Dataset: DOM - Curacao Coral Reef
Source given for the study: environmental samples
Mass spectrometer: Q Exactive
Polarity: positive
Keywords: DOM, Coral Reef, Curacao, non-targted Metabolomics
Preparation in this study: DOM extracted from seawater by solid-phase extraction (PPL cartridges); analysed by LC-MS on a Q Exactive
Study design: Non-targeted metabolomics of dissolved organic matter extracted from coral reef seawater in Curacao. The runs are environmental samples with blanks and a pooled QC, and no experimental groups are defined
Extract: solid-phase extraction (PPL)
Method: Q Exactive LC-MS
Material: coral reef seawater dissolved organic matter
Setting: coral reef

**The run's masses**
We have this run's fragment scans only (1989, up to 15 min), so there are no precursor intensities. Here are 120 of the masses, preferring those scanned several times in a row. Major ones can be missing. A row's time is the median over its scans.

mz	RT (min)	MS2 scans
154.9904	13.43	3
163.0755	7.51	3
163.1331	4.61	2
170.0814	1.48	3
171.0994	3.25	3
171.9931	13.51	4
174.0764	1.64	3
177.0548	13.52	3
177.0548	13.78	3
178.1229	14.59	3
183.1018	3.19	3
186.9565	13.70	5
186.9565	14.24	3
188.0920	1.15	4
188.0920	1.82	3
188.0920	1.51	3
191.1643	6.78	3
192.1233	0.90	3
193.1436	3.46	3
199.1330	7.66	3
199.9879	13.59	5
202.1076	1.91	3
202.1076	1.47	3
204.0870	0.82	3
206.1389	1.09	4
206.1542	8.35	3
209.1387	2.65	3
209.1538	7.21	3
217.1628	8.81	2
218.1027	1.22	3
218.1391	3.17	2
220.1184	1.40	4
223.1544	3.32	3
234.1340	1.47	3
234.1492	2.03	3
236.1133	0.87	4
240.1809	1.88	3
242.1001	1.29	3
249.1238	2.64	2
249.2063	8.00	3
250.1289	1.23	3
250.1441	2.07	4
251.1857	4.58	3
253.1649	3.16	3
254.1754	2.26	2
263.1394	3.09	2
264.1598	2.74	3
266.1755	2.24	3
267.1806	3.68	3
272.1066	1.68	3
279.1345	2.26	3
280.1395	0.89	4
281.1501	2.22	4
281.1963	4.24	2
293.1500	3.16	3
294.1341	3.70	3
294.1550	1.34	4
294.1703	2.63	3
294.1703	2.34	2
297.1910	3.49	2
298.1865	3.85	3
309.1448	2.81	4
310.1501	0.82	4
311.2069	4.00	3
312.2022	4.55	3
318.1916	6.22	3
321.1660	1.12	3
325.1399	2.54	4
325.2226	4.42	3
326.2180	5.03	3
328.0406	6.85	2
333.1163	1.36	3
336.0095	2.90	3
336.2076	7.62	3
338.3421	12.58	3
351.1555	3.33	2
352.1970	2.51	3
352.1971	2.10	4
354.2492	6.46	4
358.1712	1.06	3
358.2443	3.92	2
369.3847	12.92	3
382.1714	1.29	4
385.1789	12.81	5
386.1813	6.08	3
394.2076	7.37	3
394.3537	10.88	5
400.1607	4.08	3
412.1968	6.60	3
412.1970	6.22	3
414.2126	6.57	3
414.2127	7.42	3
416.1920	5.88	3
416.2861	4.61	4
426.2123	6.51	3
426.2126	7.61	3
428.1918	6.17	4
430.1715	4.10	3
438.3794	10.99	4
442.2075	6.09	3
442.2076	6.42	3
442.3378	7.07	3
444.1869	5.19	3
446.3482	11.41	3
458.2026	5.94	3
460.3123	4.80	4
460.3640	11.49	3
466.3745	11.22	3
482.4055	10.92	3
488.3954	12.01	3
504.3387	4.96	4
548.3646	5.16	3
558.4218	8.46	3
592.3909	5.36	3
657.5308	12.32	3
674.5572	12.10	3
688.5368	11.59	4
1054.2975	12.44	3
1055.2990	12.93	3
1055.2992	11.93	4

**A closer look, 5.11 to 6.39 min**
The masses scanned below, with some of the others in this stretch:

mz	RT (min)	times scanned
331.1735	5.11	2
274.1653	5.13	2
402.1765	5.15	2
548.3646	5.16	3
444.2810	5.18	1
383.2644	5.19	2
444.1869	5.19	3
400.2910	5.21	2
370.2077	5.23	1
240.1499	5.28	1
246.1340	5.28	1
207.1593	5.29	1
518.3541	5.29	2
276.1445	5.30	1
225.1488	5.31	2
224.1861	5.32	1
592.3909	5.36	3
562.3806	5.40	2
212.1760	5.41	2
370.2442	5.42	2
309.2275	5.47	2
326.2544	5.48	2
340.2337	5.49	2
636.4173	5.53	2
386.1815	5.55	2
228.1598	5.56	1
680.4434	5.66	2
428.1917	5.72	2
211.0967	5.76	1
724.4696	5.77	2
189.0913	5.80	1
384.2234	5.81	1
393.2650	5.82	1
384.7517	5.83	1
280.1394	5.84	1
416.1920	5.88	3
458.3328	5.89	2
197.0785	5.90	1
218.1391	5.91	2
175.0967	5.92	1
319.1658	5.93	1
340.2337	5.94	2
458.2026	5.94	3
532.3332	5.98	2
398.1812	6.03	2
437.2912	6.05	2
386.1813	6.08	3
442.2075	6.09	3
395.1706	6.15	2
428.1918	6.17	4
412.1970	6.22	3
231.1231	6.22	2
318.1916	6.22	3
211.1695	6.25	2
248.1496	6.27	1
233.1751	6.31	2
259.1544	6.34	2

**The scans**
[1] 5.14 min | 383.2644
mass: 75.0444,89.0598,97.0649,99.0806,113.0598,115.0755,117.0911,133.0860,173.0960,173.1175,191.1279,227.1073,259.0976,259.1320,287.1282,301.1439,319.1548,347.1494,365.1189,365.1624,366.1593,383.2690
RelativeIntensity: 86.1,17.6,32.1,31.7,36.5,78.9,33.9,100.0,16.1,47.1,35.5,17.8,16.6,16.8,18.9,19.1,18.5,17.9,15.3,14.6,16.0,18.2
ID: C18H39O8+; most likely C18H38O8 as [M+H]+. No structure assigned.
Fragment ions:
75.0444 = C3H7O2+
89.0598 = C4H9O2+
97.0649 = C6H9O+
99.0806 = C6H11O+
113.0598 = C6H9O2+
115.0755 = C6H11O2+
117.0911 = C6H13O2+
133.0860 = C6H13O3+
173.0960 = C12H13O+
173.1175 = C9H17O3+
191.1279 = C9H19O4+

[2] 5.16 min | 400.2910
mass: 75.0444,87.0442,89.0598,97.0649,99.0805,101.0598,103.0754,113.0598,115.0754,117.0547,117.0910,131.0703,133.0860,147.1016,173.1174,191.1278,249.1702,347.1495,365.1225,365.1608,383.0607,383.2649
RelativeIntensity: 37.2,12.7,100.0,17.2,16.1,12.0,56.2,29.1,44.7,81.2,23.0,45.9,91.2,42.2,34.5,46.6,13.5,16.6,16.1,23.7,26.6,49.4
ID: Elutes with scan 1, and together they fit one molecule, C18H38O8, as [M+H]+ there and [M+NH4]+ here. So this ion is probably C18H42NO8+.
Fragment ions:
75.0444 = C3H7O2+
87.0442 = C4H7O2+
89.0598 = C4H9O2+
97.0649 = C6H9O+
99.0805 = C6H11O+
101.0598 = C5H9O2+
103.0754 = C5H11O2+
113.0598 = C6H9O2+
115.0754 = C6H11O2+
117.0547 = C5H9O3+
117.0910 = C6H13O2+
131.0703 = C6H11O3+
133.0860 = C6H13O3+
147.1016 = C7H15O3+
173.1174 = C9H17O3+
191.1278 = C9H19O4+
383.2649 = C18H39O8+ (NH3 lost)

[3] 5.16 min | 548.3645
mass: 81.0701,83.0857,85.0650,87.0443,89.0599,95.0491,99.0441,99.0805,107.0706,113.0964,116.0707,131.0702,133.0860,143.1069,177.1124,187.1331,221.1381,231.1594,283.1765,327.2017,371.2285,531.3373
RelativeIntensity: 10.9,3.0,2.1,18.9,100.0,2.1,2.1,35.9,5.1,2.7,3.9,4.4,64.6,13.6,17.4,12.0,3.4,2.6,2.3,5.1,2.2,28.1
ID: C24H54NO12+; most likely C24H50O12 as [M+NH4]+. No structure assigned.
Fragment ions:
81.0701 = C6H9+
87.0443 = C4H7O2+
89.0599 = C4H9O2+
99.0805 = C6H11O+
107.0706 = C4H11O3+
131.0702 = C6H11O3+
133.0860 = C6H13O3+
143.1069 = C8H15O2+
177.1124 = C8H17O4+
187.1331 = C10H19O3+
327.2017 = C14H31O8+
531.3373 = C24H51O12+ (NH3 lost)

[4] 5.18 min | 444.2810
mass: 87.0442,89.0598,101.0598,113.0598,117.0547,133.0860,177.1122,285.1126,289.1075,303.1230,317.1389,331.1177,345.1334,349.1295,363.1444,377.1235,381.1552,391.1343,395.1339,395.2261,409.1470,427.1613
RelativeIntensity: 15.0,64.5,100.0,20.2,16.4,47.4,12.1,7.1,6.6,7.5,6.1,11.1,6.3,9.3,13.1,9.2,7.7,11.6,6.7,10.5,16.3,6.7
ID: C19H42NO10+; most likely C19H38O10 as [M+NH4]+. No structure assigned.
Fragment ions:
87.0442 = C4H7O2+
89.0598 = C4H9O2+
101.0598 = C5H9O2+
113.0598 = C6H9O2+
117.0547 = C5H9O3+
133.0860 = C6H13O3+
177.1122 = C8H17O4+
Chance of each structure for C19H38O10 [M+NH4]+:
COC(=O)CCCOCCOCCOCCOCCOCCOCCOCCO (in silico): 7%
CCOC(=O)CCOCCOCCOCCOCCOCCOCCOCCO: 6%
none of these: 87%

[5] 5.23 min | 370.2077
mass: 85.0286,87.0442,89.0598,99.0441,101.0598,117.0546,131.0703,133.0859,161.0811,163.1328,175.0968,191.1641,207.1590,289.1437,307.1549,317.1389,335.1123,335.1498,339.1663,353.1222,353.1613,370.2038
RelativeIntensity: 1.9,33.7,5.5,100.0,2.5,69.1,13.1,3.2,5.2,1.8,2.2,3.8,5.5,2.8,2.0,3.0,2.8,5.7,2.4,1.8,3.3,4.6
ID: C15H32NO9+; most likely C15H28O9 as [M+NH4]+. No structure assigned.
Fragment ions:
87.0442 = C4H7O2+
89.0598 = C4H9O2+
99.0441 = C5H7O2+
117.0546 = C5H9O3+
131.0703 = C6H11O3+
161.0811 = C7H13O4+
207.1590 = C10H23O4+
370.2038 = precursor
Chance of each structure for C15H28O9 [M+NH4]+:
COC(=O)CCOCCOCCOCCOCCOCCC(=O)O: 10%
COC(=O)CCOCCOCCOCCOCCOCC(=O)OC: 4%
none of these: 86%

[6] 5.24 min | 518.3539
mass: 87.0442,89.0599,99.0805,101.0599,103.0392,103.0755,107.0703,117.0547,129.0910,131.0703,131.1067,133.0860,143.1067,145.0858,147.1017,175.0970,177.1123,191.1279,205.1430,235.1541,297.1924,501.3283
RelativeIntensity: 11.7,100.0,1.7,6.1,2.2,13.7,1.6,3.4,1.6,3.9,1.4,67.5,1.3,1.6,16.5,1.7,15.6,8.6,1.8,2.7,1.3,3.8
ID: C23H52NO11+; most likely C23H48O11 as [M+NH4]+. No structure assigned.
Fragment ions:
87.0442 = C4H7O2+
89.0599 = C4H9O2+
101.0599 = C5H9O2+
103.0755 = C5H11O2+
133.0860 = C6H13O3+
147.1017 = C7H15O3+
177.1123 = C8H17O4+
191.1279 = C9H19O4+

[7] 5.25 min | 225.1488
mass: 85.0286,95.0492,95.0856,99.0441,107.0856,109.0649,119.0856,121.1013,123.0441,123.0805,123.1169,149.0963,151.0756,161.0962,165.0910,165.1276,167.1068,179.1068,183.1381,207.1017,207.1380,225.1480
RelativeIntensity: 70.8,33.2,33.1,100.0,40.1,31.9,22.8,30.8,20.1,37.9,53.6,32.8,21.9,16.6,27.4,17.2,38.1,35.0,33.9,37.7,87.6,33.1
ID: Ion formula C13H21O3+; adduct and structure open.
Fragment ions:
85.0286 = C4H5O2+
95.0492 = C6H7O+
95.0856 = C7H11+
99.0441 = C5H7O2+
107.0856 = C8H11+
109.0649 = C7H9O+
119.0856 = C9H11+
121.1013 = C9H13+
123.0441 = C7H7O2+
123.0805 = C8H11O+
123.1169 = C9H15+
149.0963 = C10H13O+ (C3H8O2 lost)
151.0756 = C9H11O2+ (C4H10O lost)
161.0962 = C11H13O+
165.0910 = C10H13O2+ (C3H8O lost)
165.1276 = C11H17O+ (C2H4O2 lost)
167.1068 = C10H15O2+ (C3H6O lost)
179.1068 = C11H15O2+ (C2H6O lost)
183.1381 = C11H19O2+ (C2H2O lost)
207.1380 = C13H19O2+ (H2O lost)
225.1480 = precursor

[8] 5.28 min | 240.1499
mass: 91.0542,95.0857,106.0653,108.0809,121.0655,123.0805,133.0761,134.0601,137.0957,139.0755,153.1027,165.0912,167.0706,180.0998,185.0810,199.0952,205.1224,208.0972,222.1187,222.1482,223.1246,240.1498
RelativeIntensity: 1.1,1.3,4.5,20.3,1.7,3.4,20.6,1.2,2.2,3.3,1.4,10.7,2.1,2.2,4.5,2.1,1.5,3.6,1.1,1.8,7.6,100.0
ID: [M+H]+ of C15H17N3: Ditolylguanidine, Cc1ccccc1N=C(N)Nc1ccccc1C, or an isomer much like it.
Fragment ions:
91.0542 = C7H7+
95.0857 = C7H11+
106.0653 = C7H8N+
108.0809 = C7H10N+
133.0761 = C8H9N2+
137.0957 = C7H11N3+•
240.1498 = precursor
Chance of each structure for C15H17N3 [M+H]+:
Ditolylguanidine, Cc1ccccc1N=C(N)Nc1ccccc1C: 41%
none of these: 59%

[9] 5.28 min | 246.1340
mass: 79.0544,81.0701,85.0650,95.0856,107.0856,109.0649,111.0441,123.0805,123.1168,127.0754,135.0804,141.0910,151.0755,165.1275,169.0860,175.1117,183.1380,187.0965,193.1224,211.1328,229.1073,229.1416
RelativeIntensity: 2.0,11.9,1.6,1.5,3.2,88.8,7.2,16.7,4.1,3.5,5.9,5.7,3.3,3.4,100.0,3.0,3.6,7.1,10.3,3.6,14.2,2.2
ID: C11H20NO5+; most likely C11H16O5 as [M+NH4]+. No structure assigned.
Fragment ions:
81.0701 = C6H9+
109.0649 = C7H9O+
111.0441 = C6H7O2+
123.0805 = C8H11O+
123.1168 = C9H15+
135.0804 = C9H11O+
141.0910 = C8H13O2+
169.0860 = C9H13O3+ (C2H7NO2 lost)
187.0965 = C9H15O4+ (C2H5NO lost)
229.1073 = C11H17O5+ (NH3 lost)

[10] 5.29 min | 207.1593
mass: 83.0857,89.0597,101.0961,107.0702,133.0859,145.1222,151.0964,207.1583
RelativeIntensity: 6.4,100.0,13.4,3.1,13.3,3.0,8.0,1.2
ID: Ion formula C10H23O4+; adduct and structure open.
Fragment ions:
83.0857 = C6H11+
89.0597 = C4H9O2+
101.0961 = C6H13O+
133.0859 = C6H13O3+ (C4H10O lost)
151.0964 = C6H15O4+ (C4H8 lost)
207.1583 = precursor

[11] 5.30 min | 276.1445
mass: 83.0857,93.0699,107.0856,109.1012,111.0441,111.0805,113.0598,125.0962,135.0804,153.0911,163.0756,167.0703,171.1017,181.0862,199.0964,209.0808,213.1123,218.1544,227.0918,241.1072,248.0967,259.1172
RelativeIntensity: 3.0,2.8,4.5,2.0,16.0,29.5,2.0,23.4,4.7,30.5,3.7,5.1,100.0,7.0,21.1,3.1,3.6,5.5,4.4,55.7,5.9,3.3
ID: Ion formula C12H22NO6+; adduct and structure open. Possibly formed in the source.
Fragment ions:
107.0856 = C8H11+
111.0441 = C6H7O2+
111.0805 = C7H11O+
125.0962 = C8H13O+
135.0804 = C9H11O+
153.0911 = C9H13O2+
167.0703 = C9H11O3+
171.1017 = C9H15O3+
181.0862 = C10H13O3+
199.0964 = C10H15O4+ (C2H7NO2 lost)
227.0918 = C11H15O5+
241.1072 = C12H17O5+ (H2O + NH3 lost)

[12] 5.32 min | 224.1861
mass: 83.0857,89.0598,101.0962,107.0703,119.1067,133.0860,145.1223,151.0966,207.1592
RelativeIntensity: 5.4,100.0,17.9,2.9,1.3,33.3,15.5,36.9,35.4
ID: Best structure, with high confidence: Triethylene glycol monobutyl ether, CCCCOCCOCCOCCO (C10H22O4, [M+NH4]+). Class: Organooxygen compounds.
Fragment ions:
83.0857 = C6H11+
89.0598 = C4H9O2+ (*CCOCCO)
101.0962 = C6H13O+ (*CCOCCCC)
145.1223 = C8H17O2+ (*CCOCCOCCCC)
151.0966 = C6H15O4+ (*OCCOCCOCCO)
207.1592 = C10H23O4+ (NH3 lost)
Chance of each structure for C10H22O4 [M+NH4]+:
Triethylene glycol monobutyl ether, CCCCOCCOCCOCCO: 96%
none of these: 4%

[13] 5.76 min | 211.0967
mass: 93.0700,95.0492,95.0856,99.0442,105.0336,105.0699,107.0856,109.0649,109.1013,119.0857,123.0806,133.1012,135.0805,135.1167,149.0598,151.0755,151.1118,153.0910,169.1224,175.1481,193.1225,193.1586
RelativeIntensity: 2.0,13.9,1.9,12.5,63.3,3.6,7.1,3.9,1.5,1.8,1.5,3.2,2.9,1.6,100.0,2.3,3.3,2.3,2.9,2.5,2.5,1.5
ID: [M+H]+ of C11H14O4; best candidate, uncertain: 2-(2-Hydroxyethoxy)ethyl benzoate, O=C(OCCOCCO)c1ccccc1.
Fragment ions:
95.0492 = C6H7O+
99.0442 = C5H7O2+
105.0336 = C7H5O+
107.0856 = C8H11+
149.0598 = C9H9O2+ (C2H6O2 lost)
Chance of each structure for C11H14O4 [M+H]+:
2-(2-Hydroxyethoxy)ethyl benzoate, O=C(OCCOCCO)c1ccccc1: 56%
none of these: 44%

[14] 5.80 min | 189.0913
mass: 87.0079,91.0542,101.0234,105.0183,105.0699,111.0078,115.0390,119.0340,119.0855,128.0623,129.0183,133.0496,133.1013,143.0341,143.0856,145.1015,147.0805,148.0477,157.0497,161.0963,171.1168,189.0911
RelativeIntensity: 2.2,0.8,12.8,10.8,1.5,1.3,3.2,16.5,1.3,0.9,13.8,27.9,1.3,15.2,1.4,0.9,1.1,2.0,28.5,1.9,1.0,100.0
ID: Tentative composition C12H13O2+. This spectrum alone may not be enough to confirm it. Much of the strong signal is not assigned to this ion.

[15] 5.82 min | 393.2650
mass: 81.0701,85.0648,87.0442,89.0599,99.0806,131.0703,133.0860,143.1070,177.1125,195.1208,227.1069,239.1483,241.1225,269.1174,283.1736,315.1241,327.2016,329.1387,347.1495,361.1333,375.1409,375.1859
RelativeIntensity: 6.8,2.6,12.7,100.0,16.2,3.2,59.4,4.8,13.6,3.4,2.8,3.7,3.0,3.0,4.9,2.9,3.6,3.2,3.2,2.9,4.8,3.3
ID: Tentative composition C23H37O5+.
Fragment ions:
81.0701 = C6H9+
87.0442 = C4H7O2+
99.0806 = C6H11O+
143.1070 = C8H15O2+

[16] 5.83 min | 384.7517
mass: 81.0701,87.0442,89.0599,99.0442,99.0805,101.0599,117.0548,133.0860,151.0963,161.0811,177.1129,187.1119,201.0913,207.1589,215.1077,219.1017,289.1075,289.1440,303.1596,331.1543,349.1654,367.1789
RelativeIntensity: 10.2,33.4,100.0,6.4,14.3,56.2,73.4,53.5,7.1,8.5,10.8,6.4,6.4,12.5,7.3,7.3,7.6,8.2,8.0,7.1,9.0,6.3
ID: Fragments with one fitting formula: 161.0811 C7H13O4+, 151.0963 C6H15O4+, 133.0860 C6H13O3+, 117.0548 C5H9O3+, 101.0599 C5H9O2+, 99.0805 C6H11O+, 99.0442 C5H7O2+, 89.0599 C4H9O2+, 87.0442 C4H7O2+, 81.0701 C6H9+.

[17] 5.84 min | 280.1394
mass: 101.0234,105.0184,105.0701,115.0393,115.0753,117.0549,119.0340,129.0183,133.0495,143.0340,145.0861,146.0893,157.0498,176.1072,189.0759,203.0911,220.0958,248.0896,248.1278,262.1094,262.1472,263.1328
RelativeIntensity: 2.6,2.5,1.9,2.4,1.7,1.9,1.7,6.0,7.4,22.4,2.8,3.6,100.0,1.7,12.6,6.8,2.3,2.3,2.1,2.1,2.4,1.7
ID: C11H22NO7+; most likely C11H18O7 as [M+NH4]+. No structure assigned. Much of the strong signal is not assigned to this ion.

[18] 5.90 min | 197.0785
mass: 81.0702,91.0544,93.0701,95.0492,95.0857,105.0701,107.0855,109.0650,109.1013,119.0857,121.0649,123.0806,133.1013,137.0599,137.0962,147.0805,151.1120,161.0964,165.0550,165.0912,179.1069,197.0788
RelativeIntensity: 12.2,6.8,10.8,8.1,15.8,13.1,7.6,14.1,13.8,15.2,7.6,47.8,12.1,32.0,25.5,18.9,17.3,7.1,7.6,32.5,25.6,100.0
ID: Tentative composition C8H14NaO4+. A better scan would help confirm this.
Fragment ions:
81.0702 = C6H9+
91.0544 = C7H7+
93.0701 = C7H9+
95.0492 = C6H7O+
95.0857 = C7H11+
105.0701 = C8H9+
109.0650 = C7H9O+
121.0649 = C8H9O+
123.0806 = C8H11O+
137.0599 = C8H9O2+
197.0788 = precursor

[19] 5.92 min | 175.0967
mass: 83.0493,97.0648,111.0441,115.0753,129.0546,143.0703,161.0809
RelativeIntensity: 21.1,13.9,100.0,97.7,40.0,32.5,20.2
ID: Likely Dimethyl adipate, COC(=O)CCCCC(=O)OC (C8H14O4, [M+H]+).
Fragment ions:
83.0493 = C5H7O+ (C3H8O3 lost)
97.0648 = C6H9O+ (C2H6O3 lost)
111.0441 = C6H7O2+
115.0753 = C6H11O2+ (*CCCCC(=O)OC)
129.0546 = C6H9O3+ (C2H6O lost)
143.0703 = C7H11O3+ (CH4O lost)
161.0809 = C7H13O4+ (CH2 lost)
Chance of each structure for C8H14O4 [M+H]+:
Dimethyl adipate, COC(=O)CCCCC(=O)OC: 75%
none of these: 25%

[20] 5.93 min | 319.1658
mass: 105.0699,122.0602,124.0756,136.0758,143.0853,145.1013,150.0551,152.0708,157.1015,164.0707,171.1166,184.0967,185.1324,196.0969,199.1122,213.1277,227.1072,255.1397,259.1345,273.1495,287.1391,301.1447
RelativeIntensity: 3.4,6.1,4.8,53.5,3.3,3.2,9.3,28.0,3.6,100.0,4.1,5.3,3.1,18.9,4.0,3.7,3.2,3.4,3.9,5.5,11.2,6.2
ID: C17H23N2O4+; most likely C17H22N2O4 as [M+H]+. No structure assigned.
Fragment ions:
122.0602 = C7H8NO+
124.0756 = C7H10NO+
136.0758 = C8H10NO+
150.0551 = C8H8NO2+
152.0708 = C8H10NO2+
164.0707 = C9H10NO2+
171.1166 = C13H15+
184.0967 = C9H14NO3+
196.0969 = C10H14NO3+
199.1122 = C14H15O+
287.1391 = C16H19N2O3+ (CH4O lost)

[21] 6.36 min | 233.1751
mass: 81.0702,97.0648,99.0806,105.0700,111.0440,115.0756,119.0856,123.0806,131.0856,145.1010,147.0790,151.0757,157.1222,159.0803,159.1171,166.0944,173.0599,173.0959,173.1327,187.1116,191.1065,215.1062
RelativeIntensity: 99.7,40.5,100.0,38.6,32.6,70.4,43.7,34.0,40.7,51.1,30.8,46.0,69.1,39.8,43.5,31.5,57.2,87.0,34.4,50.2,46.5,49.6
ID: Tentative composition C12H25O4+.

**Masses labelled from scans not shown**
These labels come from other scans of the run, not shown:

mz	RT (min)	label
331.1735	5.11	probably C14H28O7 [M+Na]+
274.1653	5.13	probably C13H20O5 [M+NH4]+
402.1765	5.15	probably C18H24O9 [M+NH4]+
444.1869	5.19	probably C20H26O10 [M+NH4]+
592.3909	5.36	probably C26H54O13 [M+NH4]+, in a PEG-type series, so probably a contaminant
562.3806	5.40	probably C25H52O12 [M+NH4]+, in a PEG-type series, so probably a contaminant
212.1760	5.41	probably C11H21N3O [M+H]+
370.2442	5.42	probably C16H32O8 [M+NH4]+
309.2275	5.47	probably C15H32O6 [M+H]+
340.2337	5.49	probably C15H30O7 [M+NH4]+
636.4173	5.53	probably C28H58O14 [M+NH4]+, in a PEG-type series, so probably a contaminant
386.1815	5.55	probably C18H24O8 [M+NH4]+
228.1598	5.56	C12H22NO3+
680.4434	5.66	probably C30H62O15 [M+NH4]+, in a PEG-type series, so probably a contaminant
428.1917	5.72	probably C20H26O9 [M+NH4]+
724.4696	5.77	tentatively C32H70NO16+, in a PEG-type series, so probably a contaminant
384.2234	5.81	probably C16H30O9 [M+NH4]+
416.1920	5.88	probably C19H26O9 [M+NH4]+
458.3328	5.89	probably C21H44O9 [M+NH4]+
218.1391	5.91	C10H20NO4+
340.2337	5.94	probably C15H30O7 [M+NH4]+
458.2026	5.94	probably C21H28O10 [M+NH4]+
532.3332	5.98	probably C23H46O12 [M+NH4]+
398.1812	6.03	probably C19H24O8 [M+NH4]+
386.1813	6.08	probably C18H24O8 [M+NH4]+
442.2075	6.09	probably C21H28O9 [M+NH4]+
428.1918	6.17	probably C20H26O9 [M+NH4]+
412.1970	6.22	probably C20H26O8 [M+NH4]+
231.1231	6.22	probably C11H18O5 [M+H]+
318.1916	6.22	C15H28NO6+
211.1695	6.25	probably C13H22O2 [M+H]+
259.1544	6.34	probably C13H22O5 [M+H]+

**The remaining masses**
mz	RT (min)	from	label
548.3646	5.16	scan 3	probably C24H50O12 [M+NH4]+, in a PEG-type series, so probably a contaminant
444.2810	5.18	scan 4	probably C19H38O10 [M+NH4]+, in a PEG-type series, so probably a contaminant
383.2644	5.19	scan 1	probably C18H38O8 [M+H]+
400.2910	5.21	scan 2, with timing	probably [M+NH4]+ of the molecule that gives 383.2644 (C18H38O8)
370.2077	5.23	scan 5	probably C15H28O9 [M+NH4]+, in a PEG-type series, so probably a contaminant
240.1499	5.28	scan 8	Ditolylguanidine or an isomer, C15H17N3 [M+H]+, usually a lab contaminant
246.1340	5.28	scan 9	probably C11H16O5 [M+NH4]+
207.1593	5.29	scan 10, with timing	probably [M+H]+ of the molecule that gives 224.1861 (Triethylene glycol monobutyl ether), usually a lab contaminant
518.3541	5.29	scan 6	probably C23H48O11 [M+NH4]+, in a PEG-type series, so probably a contaminant
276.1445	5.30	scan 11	C12H22NO6+
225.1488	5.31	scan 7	C13H21O3+
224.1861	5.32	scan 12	Triethylene glycol monobutyl ether, C10H22O4 [M+NH4]+, usually a lab contaminant
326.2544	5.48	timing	probably [M+NH4]+ of the molecule that gives 309.2275 (C15H32O6)
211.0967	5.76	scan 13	tentatively 2-(2-Hydroxyethoxy)ethyl benzoate, C11H14O4 [M+H]+, usually a lab contaminant
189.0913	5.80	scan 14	tentatively C12H13O2+ (the spectrum may be mixed)
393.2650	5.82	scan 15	tentatively C23H37O5+
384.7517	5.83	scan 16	unlabelled
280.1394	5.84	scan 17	probably C11H18O7 [M+NH4]+ (the spectrum may be mixed)
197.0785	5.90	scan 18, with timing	probably [M+Na]+ of the molecule that gives 175.0967 (likely Dimethyl adipate), usually a lab contaminant
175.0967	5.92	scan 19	likely Dimethyl adipate, C8H14O4 [M+H]+, usually a lab contaminant
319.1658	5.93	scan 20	probably C17H22N2O4 [M+H]+
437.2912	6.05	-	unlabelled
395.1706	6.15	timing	probably [M+H]+ of the molecule that gives 412.1970 (C20H26O8)
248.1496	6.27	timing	probably [M+NH4]+ of the molecule that gives 231.1231 (C11H18O5)
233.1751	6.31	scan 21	tentatively C12H25O4+

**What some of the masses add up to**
- At 5.19 min, 2 masses probably come from one molecule, C18H38O8: 383.2644 [M+H]+ and 400.2910 [M+NH4]+.
- At 5.32 min, 2 masses probably come from one molecule, Triethylene glycol monobutyl ether (C10H22O4), usually a lab contaminant: 224.1861 [M+NH4]+ and 207.1593 [M+H]+.
- At 5.47 min, 2 masses probably come from one molecule, C15H32O6: 309.2275 [M+H]+ and 326.2544 [M+NH4]+.
- At 5.92 min, 2 masses probably come from one molecule, likely Dimethyl adipate (C8H14O4), usually a lab contaminant: 175.0967 [M+H]+ and 197.0785 [M+Na]+.
- At 6.22 min, 2 masses probably come from one molecule, C20H26O8: 412.1970 [M+NH4]+ and 395.1706 [M+H]+.
- At 6.22 min, 2 masses probably come from one molecule, C11H18O5: 231.1231 [M+H]+ and 248.1496 [M+NH4]+.